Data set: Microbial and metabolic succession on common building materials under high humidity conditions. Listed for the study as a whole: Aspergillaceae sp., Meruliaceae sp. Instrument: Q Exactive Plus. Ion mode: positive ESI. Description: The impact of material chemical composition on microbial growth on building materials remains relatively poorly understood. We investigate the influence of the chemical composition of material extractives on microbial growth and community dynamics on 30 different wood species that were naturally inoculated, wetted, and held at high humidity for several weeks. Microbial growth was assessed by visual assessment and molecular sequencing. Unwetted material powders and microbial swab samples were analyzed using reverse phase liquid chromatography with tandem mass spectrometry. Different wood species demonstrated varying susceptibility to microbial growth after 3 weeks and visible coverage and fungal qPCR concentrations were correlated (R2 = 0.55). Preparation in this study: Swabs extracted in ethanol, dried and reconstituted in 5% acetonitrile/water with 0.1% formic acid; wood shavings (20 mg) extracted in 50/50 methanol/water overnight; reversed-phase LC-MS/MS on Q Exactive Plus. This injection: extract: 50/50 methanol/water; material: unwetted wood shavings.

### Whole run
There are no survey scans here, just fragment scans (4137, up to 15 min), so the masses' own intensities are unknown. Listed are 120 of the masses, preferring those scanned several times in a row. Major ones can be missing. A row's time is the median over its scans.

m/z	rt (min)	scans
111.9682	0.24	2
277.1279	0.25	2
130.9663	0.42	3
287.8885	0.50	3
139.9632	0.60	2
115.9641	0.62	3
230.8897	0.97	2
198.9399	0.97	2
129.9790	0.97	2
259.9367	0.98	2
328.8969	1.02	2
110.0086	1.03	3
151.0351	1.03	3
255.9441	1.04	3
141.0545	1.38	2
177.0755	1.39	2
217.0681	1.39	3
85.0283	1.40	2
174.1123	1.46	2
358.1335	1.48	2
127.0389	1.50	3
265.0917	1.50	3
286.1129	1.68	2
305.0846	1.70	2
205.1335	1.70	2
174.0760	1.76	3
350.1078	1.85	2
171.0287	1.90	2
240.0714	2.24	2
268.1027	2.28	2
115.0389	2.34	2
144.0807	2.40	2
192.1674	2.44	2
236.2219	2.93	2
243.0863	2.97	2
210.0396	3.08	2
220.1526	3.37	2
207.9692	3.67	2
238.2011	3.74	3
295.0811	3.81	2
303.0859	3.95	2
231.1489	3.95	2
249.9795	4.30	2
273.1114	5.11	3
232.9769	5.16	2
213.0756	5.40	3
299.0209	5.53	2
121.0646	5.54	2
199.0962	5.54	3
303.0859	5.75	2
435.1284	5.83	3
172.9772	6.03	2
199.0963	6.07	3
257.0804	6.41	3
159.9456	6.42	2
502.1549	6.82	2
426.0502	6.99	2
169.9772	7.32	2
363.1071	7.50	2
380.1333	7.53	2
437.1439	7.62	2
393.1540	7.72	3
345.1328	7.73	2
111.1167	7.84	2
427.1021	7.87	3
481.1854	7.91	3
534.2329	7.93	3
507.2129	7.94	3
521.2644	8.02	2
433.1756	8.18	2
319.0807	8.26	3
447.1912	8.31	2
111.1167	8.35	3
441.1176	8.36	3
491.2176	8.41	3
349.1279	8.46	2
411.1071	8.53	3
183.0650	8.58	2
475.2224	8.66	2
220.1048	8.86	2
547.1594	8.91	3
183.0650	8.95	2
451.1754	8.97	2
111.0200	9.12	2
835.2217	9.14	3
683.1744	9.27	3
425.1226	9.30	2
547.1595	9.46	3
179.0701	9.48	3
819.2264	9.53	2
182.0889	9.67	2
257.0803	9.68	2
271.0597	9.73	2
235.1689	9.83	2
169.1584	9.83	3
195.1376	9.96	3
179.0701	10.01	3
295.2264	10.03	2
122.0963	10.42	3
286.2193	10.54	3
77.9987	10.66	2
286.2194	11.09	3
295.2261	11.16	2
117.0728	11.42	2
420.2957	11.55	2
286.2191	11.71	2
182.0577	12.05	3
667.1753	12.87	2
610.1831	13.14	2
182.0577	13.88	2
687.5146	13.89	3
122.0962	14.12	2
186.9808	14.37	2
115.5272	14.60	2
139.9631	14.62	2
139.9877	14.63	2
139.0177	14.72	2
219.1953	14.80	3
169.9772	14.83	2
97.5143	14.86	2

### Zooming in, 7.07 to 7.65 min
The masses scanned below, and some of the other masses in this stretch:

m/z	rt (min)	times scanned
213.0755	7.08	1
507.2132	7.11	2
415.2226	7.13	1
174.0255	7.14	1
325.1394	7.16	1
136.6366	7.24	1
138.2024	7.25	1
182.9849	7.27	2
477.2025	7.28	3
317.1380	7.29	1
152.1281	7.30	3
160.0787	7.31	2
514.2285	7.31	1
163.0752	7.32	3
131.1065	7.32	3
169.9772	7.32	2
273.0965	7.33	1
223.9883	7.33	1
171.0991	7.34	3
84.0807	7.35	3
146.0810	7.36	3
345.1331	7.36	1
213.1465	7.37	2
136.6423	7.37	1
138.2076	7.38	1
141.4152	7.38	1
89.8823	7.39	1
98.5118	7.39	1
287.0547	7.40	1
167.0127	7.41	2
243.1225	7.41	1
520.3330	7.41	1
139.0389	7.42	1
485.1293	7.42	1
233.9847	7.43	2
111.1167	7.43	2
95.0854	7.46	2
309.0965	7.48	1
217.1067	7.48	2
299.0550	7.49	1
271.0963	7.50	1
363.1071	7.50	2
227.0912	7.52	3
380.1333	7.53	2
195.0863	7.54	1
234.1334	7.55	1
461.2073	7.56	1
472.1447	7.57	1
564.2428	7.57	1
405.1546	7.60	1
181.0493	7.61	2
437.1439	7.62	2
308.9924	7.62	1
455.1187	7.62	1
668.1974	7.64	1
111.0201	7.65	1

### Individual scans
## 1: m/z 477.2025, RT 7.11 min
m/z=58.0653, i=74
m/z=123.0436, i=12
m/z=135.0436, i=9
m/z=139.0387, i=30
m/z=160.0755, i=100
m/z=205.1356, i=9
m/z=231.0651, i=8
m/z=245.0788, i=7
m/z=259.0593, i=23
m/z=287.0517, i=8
Ion formula probably C27H29N2O6+. Estimated probability 0.62.
Structure candidates for C27H28N2O6 [M+H]+, most likely first:
  Yuremamine, CN(C)CCc1c2n(c3ccccc13)C(c1cc(O)c(O)c(O)c1)C(O)C2c1ccc(O)cc1O: 18%
  CN(C)CCc1c(C2c3ccc(O)cc3OC(c3cc(O)c(O)c(O)c3)C2O)[nH]c2ccccc12: 8%
  other: 74%
Peak assignments:
  259.0593 C14H11O5+
  231.0651 C13H11O4+
  160.0755 C10H10NO+
  139.0387 C7H7O3+
  135.0436 C8H7O2+
  123.0436 C7H7O2+
  58.0653 C3H8N+

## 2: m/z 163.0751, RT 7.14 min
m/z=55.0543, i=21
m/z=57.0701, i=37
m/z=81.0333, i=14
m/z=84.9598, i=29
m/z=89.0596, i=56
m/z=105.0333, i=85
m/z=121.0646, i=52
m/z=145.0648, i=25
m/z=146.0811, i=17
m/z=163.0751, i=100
Composition C10H11O2+; not identified further. Estimated probability 1.00.
Peak assignments:
  163.0751 C10H11O2+ (precursor)
  145.0648 C10H9O+ (loss of H2O)
  121.0646 C8H9O+ (loss of C2H2O)
  105.0333 C7H5O+ (loss of C3H6O)
  81.0333 C5H5O+ (loss of C5H6O)
  55.0543 C4H7+

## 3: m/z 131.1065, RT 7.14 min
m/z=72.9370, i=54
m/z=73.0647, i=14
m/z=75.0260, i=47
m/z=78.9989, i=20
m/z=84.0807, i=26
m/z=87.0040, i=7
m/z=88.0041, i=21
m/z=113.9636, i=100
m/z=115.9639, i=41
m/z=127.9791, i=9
Low-mass fragments fit 84.0807 C5H10N+, 73.0647 C4H9O+. No formula scored well. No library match.

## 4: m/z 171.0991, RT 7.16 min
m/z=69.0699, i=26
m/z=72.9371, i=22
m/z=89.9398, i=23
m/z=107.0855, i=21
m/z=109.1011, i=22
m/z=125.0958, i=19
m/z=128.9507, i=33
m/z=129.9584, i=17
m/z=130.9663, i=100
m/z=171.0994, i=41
Composition C7H16NaO3+; not identified further. This ion alone may not settle the call. Much of the strong signal is not assigned to this ion.

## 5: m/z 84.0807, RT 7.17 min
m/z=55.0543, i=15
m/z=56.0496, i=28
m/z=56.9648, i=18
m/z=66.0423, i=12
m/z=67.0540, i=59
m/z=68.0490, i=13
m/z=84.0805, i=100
Composition C5H10N+; not identified further. Estimated probability 1.00.
Peak assignments:
  84.0805 C5H10N+ (precursor)
  68.0490 C4H6N+ (loss of CH4)
  67.0540 C5H7+ (loss of NH3)
  56.0496 C3H6N+ (loss of C2H4)
  55.0543 C4H7+ (loss of CH3N)

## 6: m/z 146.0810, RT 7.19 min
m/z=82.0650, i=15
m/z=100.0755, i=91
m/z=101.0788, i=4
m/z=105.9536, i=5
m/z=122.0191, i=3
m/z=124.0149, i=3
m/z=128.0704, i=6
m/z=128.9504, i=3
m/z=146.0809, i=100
C6H12NO3+; most likely C6H11NO3 as [M+H]+. No structure assigned. Estimated probability 0.98. Likely class: Carboxylic acids and derivatives.
Structure candidates for C6H11NO3 [M+H]+, most likely first:
  CN1CC(O)CC1C(=O)O: 7%
  O=C(O)C1CCC(O)CN1: 6%
  other: 87%
Peak assignments:
  146.0809 C6H12NO3+ (precursor)
  128.0704 C6H10NO2+ (loss of H2O)
  100.0755 C5H10NO+ (loss of CH2O2)
  82.0650 C5H8N+ (loss of CH2O2 + H2O)

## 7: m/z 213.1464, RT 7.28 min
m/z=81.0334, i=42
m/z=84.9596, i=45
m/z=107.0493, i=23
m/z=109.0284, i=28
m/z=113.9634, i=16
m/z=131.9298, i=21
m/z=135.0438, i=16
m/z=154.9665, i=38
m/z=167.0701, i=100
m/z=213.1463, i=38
Ion formula probably C10H22NaO3+. This ion alone may not settle the call. Much of the strong signal is not assigned to this ion.

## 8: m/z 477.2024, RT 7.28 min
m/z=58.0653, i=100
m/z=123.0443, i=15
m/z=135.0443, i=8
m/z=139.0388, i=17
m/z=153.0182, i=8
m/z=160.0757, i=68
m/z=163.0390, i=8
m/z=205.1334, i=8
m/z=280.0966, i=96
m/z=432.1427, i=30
C27H29N2O6+; most likely C27H28N2O6 as [M+H]+. No structure assigned. Estimated probability 0.74.
Structure candidates for C27H28N2O6 [M+H]+, most likely first:
  Yuremamine, CN(C)CCc1c2n(c3ccccc13)C(c1cc(O)c(O)c(O)c1)C(O)C2c1ccc(O)cc1O: 46%
  CN(C)CCc1c(C2c3ccc(O)cc3OC(c3cc(O)c(O)c(O)c3)C2O)[nH]c2ccccc12: 17%
  other: 37%
Peak assignments:
  432.1427 C25H22NO6+ (loss of C2H7N)
  280.0966 C17H14NO3+
  205.1334 C12H17N2O+
  163.0390 C9H7O3+
  160.0757 C10H10NO+
  153.0182 C7H5O4+
  139.0388 C7H7O3+
  135.0443 C8H7O2+
  123.0443 C7H7O2+
  58.0653 C3H8N+

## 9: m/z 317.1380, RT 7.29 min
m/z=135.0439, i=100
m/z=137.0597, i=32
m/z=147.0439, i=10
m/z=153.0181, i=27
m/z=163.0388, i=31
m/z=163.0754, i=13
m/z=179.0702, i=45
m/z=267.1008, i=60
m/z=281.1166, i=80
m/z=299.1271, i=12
Composition C18H21O5+; not identified further. Estimated probability 0.99.
Peak assignments:
  299.1271 C18H19O4+ (loss of H2O)
  281.1166 C18H17O3+ (loss of 2 H2O)
  267.1008 C17H15O3+
  179.0702 C10H11O3+
  163.0754 C10H11O2+
  163.0388 C9H7O3+
  153.0181 C7H5O4+
  147.0439 C9H7O2+
  137.0597 C8H9O2+
  135.0439 C8H7O2+

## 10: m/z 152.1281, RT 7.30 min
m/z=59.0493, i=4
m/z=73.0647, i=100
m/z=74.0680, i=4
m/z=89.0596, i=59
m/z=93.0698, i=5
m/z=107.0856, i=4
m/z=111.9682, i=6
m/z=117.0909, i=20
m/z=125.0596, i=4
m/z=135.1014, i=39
[M+NH4]+ of C6H14O3; best candidate, uncertain: 2-(2-Ethoxyethoxy)ethanol, CCOCCOCCO. Estimated probability 0.54.
Structure candidates for C6H14O3 [M+NH4]+, most likely first:
  2-(2-Ethoxyethoxy)ethanol, CCOCCOCCO: 54%
  other: 46%
Peak assignments:
  135.1014 C6H15O3+ (loss of NH3)
  117.0909 C6H13O2+ (loss of H2O + NH3)
  89.0596 C4H9O2+
  73.0647 C4H9O+

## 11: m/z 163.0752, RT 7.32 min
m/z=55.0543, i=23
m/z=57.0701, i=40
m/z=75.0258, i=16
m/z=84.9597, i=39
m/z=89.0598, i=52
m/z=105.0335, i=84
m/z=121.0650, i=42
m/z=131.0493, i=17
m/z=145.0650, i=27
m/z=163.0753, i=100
Composition C10H11O2+; not identified further. May be an in-source fragment. Estimated probability 1.00.
Peak assignments:
  163.0753 C10H11O2+ (precursor)
  145.0650 C10H9O+ (loss of H2O)
  131.0493 C9H7O+ (loss of CH4O)
  121.0650 C8H9O+ (loss of C2H2O)
  105.0335 C7H5O+ (loss of C3H6O)
  55.0543 C4H7+

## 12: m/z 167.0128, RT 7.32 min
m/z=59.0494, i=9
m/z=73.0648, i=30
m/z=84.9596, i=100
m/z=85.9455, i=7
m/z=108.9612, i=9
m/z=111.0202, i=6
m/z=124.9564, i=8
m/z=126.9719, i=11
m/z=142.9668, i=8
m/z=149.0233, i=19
Low-mass fragments fit 59.0494 C3H7O+. No formula scored well. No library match.

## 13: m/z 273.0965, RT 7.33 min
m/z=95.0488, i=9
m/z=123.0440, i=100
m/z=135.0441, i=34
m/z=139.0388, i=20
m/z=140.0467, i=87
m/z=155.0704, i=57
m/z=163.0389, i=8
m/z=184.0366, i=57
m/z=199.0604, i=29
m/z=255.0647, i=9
C12H17O7+; most likely C12H16O7 as [M+H]+. No structure assigned. Estimated probability 0.96.
Structure candidates for C12H16O7 [M+H]+, most likely first:
  COc1cc(C(=O)O)cc(OC)c1OCC(O)CO (in silico): 13%
  2,3-dihydroxypropyl 4-hydroxy-3,5-dimethoxybenzoate, COc1cc(C(=O)OCC(O)CO)cc(OC)c1O: 10%
  COc1cc(C(=O)OC(CO)CO)cc(OC)c1O: 10%
  COc1cc(C(=O)O)cc(OC)c1OC(CO)CO (in silico): 3%
  other: 64%
Peak assignments:
  199.0604 C9H11O5+ (loss of C3H6O2)
  184.0366 C8H8O5+•
  163.0389 C9H7O3+
  155.0704 C8H11O3+
  140.0467 C7H8O3+•
  139.0388 C7H7O3+
  135.0441 C8H7O2+
  123.0440 C7H7O2+
  95.0488 C6H7O+

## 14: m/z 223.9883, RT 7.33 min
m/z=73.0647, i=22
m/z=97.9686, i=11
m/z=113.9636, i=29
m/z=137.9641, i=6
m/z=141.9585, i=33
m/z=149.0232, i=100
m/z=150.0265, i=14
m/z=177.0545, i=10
Reads as inorganic or metal-containing ion. Estimated probability 0.80.

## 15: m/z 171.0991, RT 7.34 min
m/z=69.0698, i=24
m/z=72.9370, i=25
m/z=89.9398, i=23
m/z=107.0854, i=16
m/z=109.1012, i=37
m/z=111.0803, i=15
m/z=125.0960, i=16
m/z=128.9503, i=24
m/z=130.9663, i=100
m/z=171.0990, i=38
Composition C7H16NaO3+; not identified further. This ion alone may not settle the call. Much of the strong signal is not assigned to this ion.

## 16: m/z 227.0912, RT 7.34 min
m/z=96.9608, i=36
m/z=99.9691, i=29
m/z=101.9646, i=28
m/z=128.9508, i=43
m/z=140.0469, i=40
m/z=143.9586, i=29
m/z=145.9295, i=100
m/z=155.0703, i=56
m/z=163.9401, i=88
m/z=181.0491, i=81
C11H15O5+; most likely C11H14O5 as [M+H]+. No structure assigned. Much of the strong signal is not assigned to this ion.

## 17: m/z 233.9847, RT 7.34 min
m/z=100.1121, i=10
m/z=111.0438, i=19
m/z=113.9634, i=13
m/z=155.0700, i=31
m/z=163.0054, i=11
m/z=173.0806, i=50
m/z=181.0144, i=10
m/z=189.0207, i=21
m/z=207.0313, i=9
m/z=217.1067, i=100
No formula scored well. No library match.

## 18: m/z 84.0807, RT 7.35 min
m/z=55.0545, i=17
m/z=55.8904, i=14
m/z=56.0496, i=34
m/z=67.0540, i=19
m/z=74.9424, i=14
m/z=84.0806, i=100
C5H10N+; most likely C5H9N as [M+H]+. No structure assigned. Estimated probability 0.74.
Structure candidates for C5H9N [M+H]+, most likely first:
  5-methyl-1-azaspiro[2.2]pentane, CC1CC12CN2: 18%
  1,2,3,6-Tetrahydropyridine, C1=CCNCC1: 12%
  2-prop-1-enylaziridine, CC=CC1CN1: 7%
  other: 63%
Peak assignments:
  84.0806 C5H10N+ (precursor)
  67.0540 C5H7+ (loss of NH3)
  56.0496 C3H6N+ (loss of C2H4)
  55.0545 C4H7+ (loss of CH3N)

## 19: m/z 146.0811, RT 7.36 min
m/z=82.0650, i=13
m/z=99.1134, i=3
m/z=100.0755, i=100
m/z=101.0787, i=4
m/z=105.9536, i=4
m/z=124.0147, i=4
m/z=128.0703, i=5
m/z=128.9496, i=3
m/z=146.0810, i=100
C6H12NO3+; most likely C6H11NO3 as [M+H]+. No structure assigned. Estimated probability 0.97.
Structure candidates for C6H11NO3 [M+H]+, most likely first:
  CN1CC(O)CC1C(=O)O: 7%
  O=C(O)C1CCC(O)CN1: 6%
  other: 87%
Peak assignments:
  146.0810 C6H12NO3+ (precursor)
  128.0703 C6H10NO2+ (loss of H2O)
  100.0755 C5H10NO+ (loss of CH2O2)
  82.0650 C5H8N+ (loss of CH2O2 + H2O)

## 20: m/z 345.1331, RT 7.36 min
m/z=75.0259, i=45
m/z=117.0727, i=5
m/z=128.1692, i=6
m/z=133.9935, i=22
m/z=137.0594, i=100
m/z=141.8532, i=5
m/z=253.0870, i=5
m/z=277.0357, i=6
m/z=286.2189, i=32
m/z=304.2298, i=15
Ion formula probably C19H21O6+. A better scan would help confirm this. Much of the strong signal is not assigned to this ion.

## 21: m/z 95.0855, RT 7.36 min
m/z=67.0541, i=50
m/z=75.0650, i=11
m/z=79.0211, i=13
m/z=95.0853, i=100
Composition C7H11+; not identified further. May be an in-source fragment. Estimated probability 0.97.
Peak assignments:
  95.0853 C7H11+ (precursor)
  67.0541 C5H7+ (loss of C2H4)

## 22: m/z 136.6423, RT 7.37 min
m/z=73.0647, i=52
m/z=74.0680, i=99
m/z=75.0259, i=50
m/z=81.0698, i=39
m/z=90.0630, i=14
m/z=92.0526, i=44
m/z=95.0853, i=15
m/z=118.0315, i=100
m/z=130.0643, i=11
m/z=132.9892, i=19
No formula scored well. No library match.

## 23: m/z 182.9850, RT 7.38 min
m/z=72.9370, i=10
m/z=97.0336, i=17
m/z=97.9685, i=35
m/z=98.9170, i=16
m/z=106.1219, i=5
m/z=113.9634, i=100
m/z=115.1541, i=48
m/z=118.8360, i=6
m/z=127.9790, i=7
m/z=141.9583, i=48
Reads as inorganic or metal-containing ion. A better scan would help confirm this. Estimated probability 0.78.

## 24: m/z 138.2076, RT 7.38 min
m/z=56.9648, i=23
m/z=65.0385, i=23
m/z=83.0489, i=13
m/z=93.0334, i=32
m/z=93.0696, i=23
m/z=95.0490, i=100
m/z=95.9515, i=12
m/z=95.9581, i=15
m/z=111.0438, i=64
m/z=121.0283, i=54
No formula scored well. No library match.

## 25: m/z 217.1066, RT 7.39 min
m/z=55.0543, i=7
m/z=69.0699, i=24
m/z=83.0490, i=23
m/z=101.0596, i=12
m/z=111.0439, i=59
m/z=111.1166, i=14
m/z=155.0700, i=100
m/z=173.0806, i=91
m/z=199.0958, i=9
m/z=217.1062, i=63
Composition C10H17O5+; not identified further. Estimated probability 0.99.
Peak assignments:
  217.1062 C10H17O5+ (precursor)
  199.0958 C10H15O4+ (loss of H2O)
  173.0806 C8H13O4+ (loss of C2H4O)
  155.0700 C8H11O3+ (loss of C2H6O2)
  111.1166 C8H15+
  111.0439 C6H7O2+
  101.0596 C5H9O2+
  83.0490 C5H7O+
  69.0699 C5H9+
  55.0543 C4H7+

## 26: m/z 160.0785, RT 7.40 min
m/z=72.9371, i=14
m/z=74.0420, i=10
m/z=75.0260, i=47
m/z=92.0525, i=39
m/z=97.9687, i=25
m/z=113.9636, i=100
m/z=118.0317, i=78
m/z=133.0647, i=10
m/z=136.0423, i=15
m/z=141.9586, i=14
Precursor loses C3H6 to 118.0317. No formula scored well. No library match.

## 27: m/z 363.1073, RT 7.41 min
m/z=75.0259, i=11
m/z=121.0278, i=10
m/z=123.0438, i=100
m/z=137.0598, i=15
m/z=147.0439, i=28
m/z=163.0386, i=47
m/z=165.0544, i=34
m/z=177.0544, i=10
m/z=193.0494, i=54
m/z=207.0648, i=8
Composition C18H19O8+; not identified further. Estimated probability 1.00.
Peak assignments:
  207.0648 C11H11O4+
  193.0494 C10H9O4+
  177.0544 C10H9O3+
  165.0544 C9H9O3+
  163.0386 C9H7O3+
  147.0439 C9H7O2+
  137.0598 C8H9O2+
  123.0438 C7H7O2+
  121.0278 C7H5O2+

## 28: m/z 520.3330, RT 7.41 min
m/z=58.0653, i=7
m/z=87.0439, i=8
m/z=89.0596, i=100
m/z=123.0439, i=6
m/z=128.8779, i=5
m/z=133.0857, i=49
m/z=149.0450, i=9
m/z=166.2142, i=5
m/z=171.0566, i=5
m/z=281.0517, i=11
C22H46O12, seen as [M+NH4]+; assigned to undecaethylene glycol, OCCOCCOCCOCCOCCOCCOCCOCCOCCOCCOCCO. Estimated probability 0.92.
Structure candidates for C22H46O12 [M+NH4]+, most likely first:
  undecaethylene glycol, OCCOCCOCCOCCOCCOCCOCCOCCOCCOCCOCCO: 92%
  other: 8%
Peak assignments:
  149.0450 C5H9O5+
  133.0857 C6H13O3+
  123.0439 C7H7O2+
  89.0596 C4H9O2+
  87.0439 C4H7O2+

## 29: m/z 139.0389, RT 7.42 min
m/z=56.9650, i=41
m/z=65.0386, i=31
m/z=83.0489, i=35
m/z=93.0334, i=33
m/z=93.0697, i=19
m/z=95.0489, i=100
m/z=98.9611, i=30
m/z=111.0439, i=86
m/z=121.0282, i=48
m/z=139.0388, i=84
Composition C7H7O3+; not identified further. Estimated probability 1.00.
Peak assignments:
  139.0388 C7H7O3+ (precursor)
  121.0282 C7H5O2+ (loss of H2O)
  111.0439 C6H7O2+ (loss of CO)
  95.0489 C6H7O+ (loss of CO2)
  93.0334 C6H5O+ (loss of CH2O2)
  83.0489 C5H7O+ (loss of C2O2)
  65.0386 C5H5+ (loss of C2H2O3)

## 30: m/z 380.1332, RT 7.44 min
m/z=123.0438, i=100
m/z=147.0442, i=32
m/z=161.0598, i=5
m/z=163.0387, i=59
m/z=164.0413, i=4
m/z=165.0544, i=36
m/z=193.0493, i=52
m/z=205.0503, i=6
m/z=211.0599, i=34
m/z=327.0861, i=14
C18H22NO8+; most likely C18H18O8 as [M+NH4]+. No structure assigned. Estimated probability 1.00.
Peak assignments:
  327.0861 C18H15O6+ (loss of 2 H2O + NH3)
  211.0599 C10H11O5+
  193.0493 C10H9O4+
  165.0544 C9H9O3+
  163.0387 C9H7O3+
  161.0598 C10H9O2+
  147.0442 C9H7O2+
  123.0438 C7H7O2+

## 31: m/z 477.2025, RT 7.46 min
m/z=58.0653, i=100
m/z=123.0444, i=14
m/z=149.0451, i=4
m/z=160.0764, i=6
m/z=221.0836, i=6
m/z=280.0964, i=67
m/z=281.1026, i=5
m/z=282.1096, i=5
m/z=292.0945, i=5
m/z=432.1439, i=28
C27H29N2O6+; most likely C27H28N2O6 as [M+H]+. No structure assigned. Estimated probability 0.94.
Structure candidates for C27H28N2O6 [M+H]+, most likely first:
  Yuremamine, CN(C)CCc1c2n(c3ccccc13)C(c1cc(O)c(O)c(O)c1)C(O)C2c1ccc(O)cc1O: 20%
  CN(C)CCc1c(C2c3ccc(O)cc3OC(c3cc(O)c(O)c(O)c3)C2O)[nH]c2ccccc12: 12%
  CN(C)CCc1cn(-c2c(O)cc(O)c3c2OC(c2ccc(O)c(O)c2)C(O)C3)c2ccccc12 (in silico): 3%
  other: 65%
Peak assignments:
  432.1439 C25H22NO6+ (loss of C2H7N)
  280.0964 C17H14NO3+
  160.0764 C10H10NO+
  149.0451 C5H9O5+
  123.0444 C7H7O2+
  58.0653 C3H8N+

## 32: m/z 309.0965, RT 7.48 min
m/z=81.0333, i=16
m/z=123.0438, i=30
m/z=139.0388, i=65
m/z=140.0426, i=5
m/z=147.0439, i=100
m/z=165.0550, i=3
C15H17O7+; most likely C15H16O7 as [M+H]+. No structure assigned. Estimated probability 0.92.
Structure candidates for C15H16O7 [M+H]+, most likely first:
  OC1=CC(C2Oc3cc(O)cc(O)c3CC2O)CC(O)=C1O: 13%
  Oc1cc(O)c(CC(O)C(O)c2ccc(O)c(O)c2)c(O)c1 (in silico): 11%
  other: 76%
Peak assignments:
  147.0439 C9H7O2+
  139.0388 C7H7O3+
  123.0438 C7H7O2+
  81.0333 C5H5O+

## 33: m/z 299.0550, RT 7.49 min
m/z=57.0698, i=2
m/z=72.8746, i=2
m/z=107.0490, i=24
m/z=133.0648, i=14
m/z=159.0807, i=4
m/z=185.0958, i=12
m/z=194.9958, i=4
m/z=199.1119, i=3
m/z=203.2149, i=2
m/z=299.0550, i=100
Low-mass fragments fit 57.0698 C4H9+. Formula candidates: C17H15OS2+, score 0.17. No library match.

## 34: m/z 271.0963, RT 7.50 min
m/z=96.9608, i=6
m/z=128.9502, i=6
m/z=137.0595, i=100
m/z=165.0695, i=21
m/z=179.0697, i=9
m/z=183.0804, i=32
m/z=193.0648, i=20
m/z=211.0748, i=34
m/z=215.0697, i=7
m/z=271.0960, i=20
C16H15O4+; most likely C16H14O4 as [M+H]+. No structure assigned. Estimated probability 0.75.
Structure candidates for C16H14O4 [M+H]+, most likely first:
  COc1cc(C=Cc2ccc(O)c(C=O)c2)ccc1O: 34%
  COc1cc(C=Cc2ccc(O)cc2)cc(C=O)c1O (in silico): 3%
  other: 63%
Peak assignments:
  271.0960 C16H15O4+ (precursor)
  215.0697 C13H11O3+ (loss of C3H4O)
  211.0748 C14H11O2+ (loss of C2H4O2)
  193.0648 C14H9O+ (loss of C2H6O3)
  183.0804 C13H11O+ (loss of C3H4O3)
  179.0697 C10H11O3+ (loss of C6H4O)
  165.0695 C13H9+
  137.0595 C8H9O2+

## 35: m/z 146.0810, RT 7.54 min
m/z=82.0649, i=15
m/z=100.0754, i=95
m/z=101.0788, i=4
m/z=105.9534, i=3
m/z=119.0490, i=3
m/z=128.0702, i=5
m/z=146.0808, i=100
C6H12NO3+; most likely C6H11NO3 as [M+H]+. No structure assigned. Estimated probability 0.98. Likely class: Carboxylic acids and derivatives.
Structure candidates for C6H11NO3 [M+H]+, most likely first:
  CN1CC(O)CC1C(=O)O: 7%
  O=C(O)C1CCC(O)CN1: 6%
  other: 87%
Peak assignments:
  146.0808 C6H12NO3+ (precursor)
  128.0702 C6H10NO2+ (loss of H2O)
  100.0754 C5H10NO+ (loss of CH2O2)
  82.0649 C5H8N+ (loss of CH2O2 + H2O)

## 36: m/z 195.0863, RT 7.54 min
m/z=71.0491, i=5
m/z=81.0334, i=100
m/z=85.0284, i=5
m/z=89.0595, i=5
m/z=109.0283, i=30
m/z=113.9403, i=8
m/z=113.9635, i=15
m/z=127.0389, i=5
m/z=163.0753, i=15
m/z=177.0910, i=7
Tentatively Quebrachitol, COC1C(O)C(O)C(O)C(O)C1O or a related isomer (C7H14O6, [M+H]+). Estimated probability 0.50.
Structure candidates for C7H14O6 [M+H]+, most likely first:
  Quebrachitol, COC1C(O)C(O)C(O)C(O)C1O: 21%
  other: 79%
Peak assignments:
  127.0389 C6H7O3+
  109.0283 C6H5O2+
  89.0595 C4H9O2+
  85.0284 C4H5O2+
  81.0334 C5H5O+
  71.0491 C4H7O+

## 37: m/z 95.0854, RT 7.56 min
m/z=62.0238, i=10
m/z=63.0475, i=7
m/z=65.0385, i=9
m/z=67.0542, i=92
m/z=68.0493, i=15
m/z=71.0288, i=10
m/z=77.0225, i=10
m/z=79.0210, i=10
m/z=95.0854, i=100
Composition C7H11+; not identified further. May be an in-source fragment. Estimated probability 1.00.
Peak assignments:
  95.0854 C7H11+ (precursor)
  67.0542 C5H7+ (loss of C2H4)
  65.0385 C5H5+ (loss of C2H6)

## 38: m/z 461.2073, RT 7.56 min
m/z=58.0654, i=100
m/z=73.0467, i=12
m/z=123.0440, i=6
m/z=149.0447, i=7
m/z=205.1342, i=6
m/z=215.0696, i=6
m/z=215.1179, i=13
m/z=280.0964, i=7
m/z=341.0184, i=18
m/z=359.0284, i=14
Low-mass fragments fit 123.0440 C7H7O2+, 58.0654 C3H8N+. Formula candidates: C27H29N2O5+, score 0.49. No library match.

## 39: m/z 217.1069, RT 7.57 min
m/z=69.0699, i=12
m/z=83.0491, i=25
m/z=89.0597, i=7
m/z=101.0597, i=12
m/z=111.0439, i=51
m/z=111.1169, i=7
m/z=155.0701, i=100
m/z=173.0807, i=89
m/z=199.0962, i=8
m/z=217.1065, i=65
Composition C10H17O5+; not identified further. Estimated probability 0.99.
Peak assignments:
  217.1065 C10H17O5+ (precursor)
  199.0962 C10H15O4+ (loss of H2O)
  173.0807 C8H13O4+ (loss of C2H4O)
  155.0701 C8H11O3+ (loss of C2H6O2)
  111.1169 C8H15+
  111.0439 C6H7O2+
  101.0597 C5H9O2+
  89.0597 C4H9O2+
  83.0491 C5H7O+
  69.0699 C5H9+

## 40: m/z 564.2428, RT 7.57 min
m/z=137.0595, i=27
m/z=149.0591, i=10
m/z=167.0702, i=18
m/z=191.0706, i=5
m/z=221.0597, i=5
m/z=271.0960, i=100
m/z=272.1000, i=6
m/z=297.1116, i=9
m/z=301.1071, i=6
C28H38NO11+; most likely C28H34O11 as [M+NH4]+. No structure assigned. Estimated probability 0.96.
Peak assignments:
  301.1071 C17H17O5+
  297.1116 C18H17O4+
  271.0960 C16H15O4+
  221.0597 C15H9O2+
  191.0706 C11H11O3+
  167.0702 C9H11O3+
  149.0591 C9H9O2+
  137.0595 C8H9O2+

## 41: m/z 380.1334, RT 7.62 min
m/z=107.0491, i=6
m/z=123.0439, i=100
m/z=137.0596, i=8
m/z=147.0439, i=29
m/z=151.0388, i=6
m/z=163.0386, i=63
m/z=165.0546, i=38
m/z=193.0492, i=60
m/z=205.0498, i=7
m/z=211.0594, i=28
C18H22NO8+; most likely C18H18O8 as [M+NH4]+. No structure assigned. Estimated probability 0.99. Likely class: Flavonoids.
Peak assignments:
  211.0594 C10H11O5+
  205.0498 C11H9O4+
  193.0492 C10H9O4+
  165.0546 C9H9O3+
  163.0386 C9H7O3+
  151.0388 C8H7O3+
  147.0439 C9H7O2+
  137.0596 C8H9O2+
  123.0439 C7H7O2+
  107.0491 C7H7O+

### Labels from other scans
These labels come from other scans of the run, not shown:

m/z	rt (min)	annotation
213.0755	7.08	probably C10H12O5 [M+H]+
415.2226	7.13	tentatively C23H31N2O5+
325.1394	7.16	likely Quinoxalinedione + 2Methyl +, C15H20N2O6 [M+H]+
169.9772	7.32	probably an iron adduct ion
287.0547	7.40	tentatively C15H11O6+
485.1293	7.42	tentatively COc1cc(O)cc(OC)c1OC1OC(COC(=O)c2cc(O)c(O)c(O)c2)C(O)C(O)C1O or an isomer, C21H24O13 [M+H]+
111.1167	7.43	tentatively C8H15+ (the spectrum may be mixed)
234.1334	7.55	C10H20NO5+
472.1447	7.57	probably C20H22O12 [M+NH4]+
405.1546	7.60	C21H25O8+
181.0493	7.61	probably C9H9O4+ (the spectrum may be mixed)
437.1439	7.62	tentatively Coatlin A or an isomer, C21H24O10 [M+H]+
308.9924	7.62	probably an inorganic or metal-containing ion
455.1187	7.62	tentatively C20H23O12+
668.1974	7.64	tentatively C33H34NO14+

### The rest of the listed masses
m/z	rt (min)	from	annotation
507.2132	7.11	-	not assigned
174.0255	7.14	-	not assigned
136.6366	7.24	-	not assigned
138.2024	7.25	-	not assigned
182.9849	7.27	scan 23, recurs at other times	probably an inorganic or metal-containing ion (perhaps background, or a peak's tail)
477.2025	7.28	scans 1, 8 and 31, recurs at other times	probably C27H28N2O6 [M+H]+ (perhaps background, or a peak's tail)
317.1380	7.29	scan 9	C18H21O5+
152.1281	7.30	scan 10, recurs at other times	tentatively 2-(2-Ethoxyethoxy)ethanol, C6H14O3 [M+NH4]+, usually a lab contaminant (perhaps background, or a peak's tail)
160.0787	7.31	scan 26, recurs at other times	not assigned (perhaps background, or a peak's tail)
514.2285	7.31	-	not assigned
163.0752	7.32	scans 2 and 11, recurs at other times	C10H11O2+ (perhaps background, or a peak's tail)
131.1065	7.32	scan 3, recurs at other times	not assigned (perhaps background, or a peak's tail)
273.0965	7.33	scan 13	probably C12H16O7 [M+H]+
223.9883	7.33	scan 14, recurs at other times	probably an inorganic or metal-containing ion (perhaps background, or a peak's tail)
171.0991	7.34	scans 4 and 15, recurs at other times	probably C7H16NaO3+ (the spectrum may be mixed) (perhaps background, or a peak's tail)
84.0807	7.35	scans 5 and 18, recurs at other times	probably C5H9N [M+H]+ (perhaps background, or a peak's tail)
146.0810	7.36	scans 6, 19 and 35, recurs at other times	probably C6H11NO3 [M+H]+ (perhaps background, or a peak's tail)
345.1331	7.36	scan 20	tentatively C19H21O6+ (the spectrum may be mixed)
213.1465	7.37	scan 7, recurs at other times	tentatively C10H22NaO3+ (the spectrum may be mixed) (perhaps background, or a peak's tail)
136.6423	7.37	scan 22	not assigned
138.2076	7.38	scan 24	not assigned
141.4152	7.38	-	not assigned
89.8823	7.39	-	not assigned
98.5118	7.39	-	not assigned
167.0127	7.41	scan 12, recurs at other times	not assigned (perhaps background, or a peak's tail)
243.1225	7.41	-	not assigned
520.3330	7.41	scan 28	undecaethylene glycol, C22H46O12 [M+NH4]+, usually a lab contaminant
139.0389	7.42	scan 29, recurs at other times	C7H7O3+ (perhaps background, or a peak's tail)
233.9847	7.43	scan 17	not assigned
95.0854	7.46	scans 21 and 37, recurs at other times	C7H11+ (perhaps background, or a peak's tail)
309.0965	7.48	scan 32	probably C15H16O7 [M+H]+
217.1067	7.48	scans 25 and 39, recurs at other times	C10H17O5+ (perhaps background, or a peak's tail)
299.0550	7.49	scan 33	not assigned
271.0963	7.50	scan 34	probably C16H14O4 [M+H]+
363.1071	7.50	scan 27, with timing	probably [M+H]+ of the molecule that gives 380.1333 (C18H18O8)
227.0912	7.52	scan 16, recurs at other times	probably C11H14O5 [M+H]+ (the spectrum may be mixed) (perhaps background, or a peak's tail)
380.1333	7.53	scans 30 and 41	probably C18H18O8 [M+NH4]+
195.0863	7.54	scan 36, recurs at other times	tentatively Quebrachitol or an isomer, C7H14O6 [M+H]+ (perhaps background, or a peak's tail)
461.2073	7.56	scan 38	not assigned
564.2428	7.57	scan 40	probably C28H34O11 [M+NH4]+
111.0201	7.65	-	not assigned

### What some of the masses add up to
- At 7.53 min, 2 masses probably come from one molecule, C18H18O8: 380.1333 [M+NH4]+ and 363.1071 [M+H]+.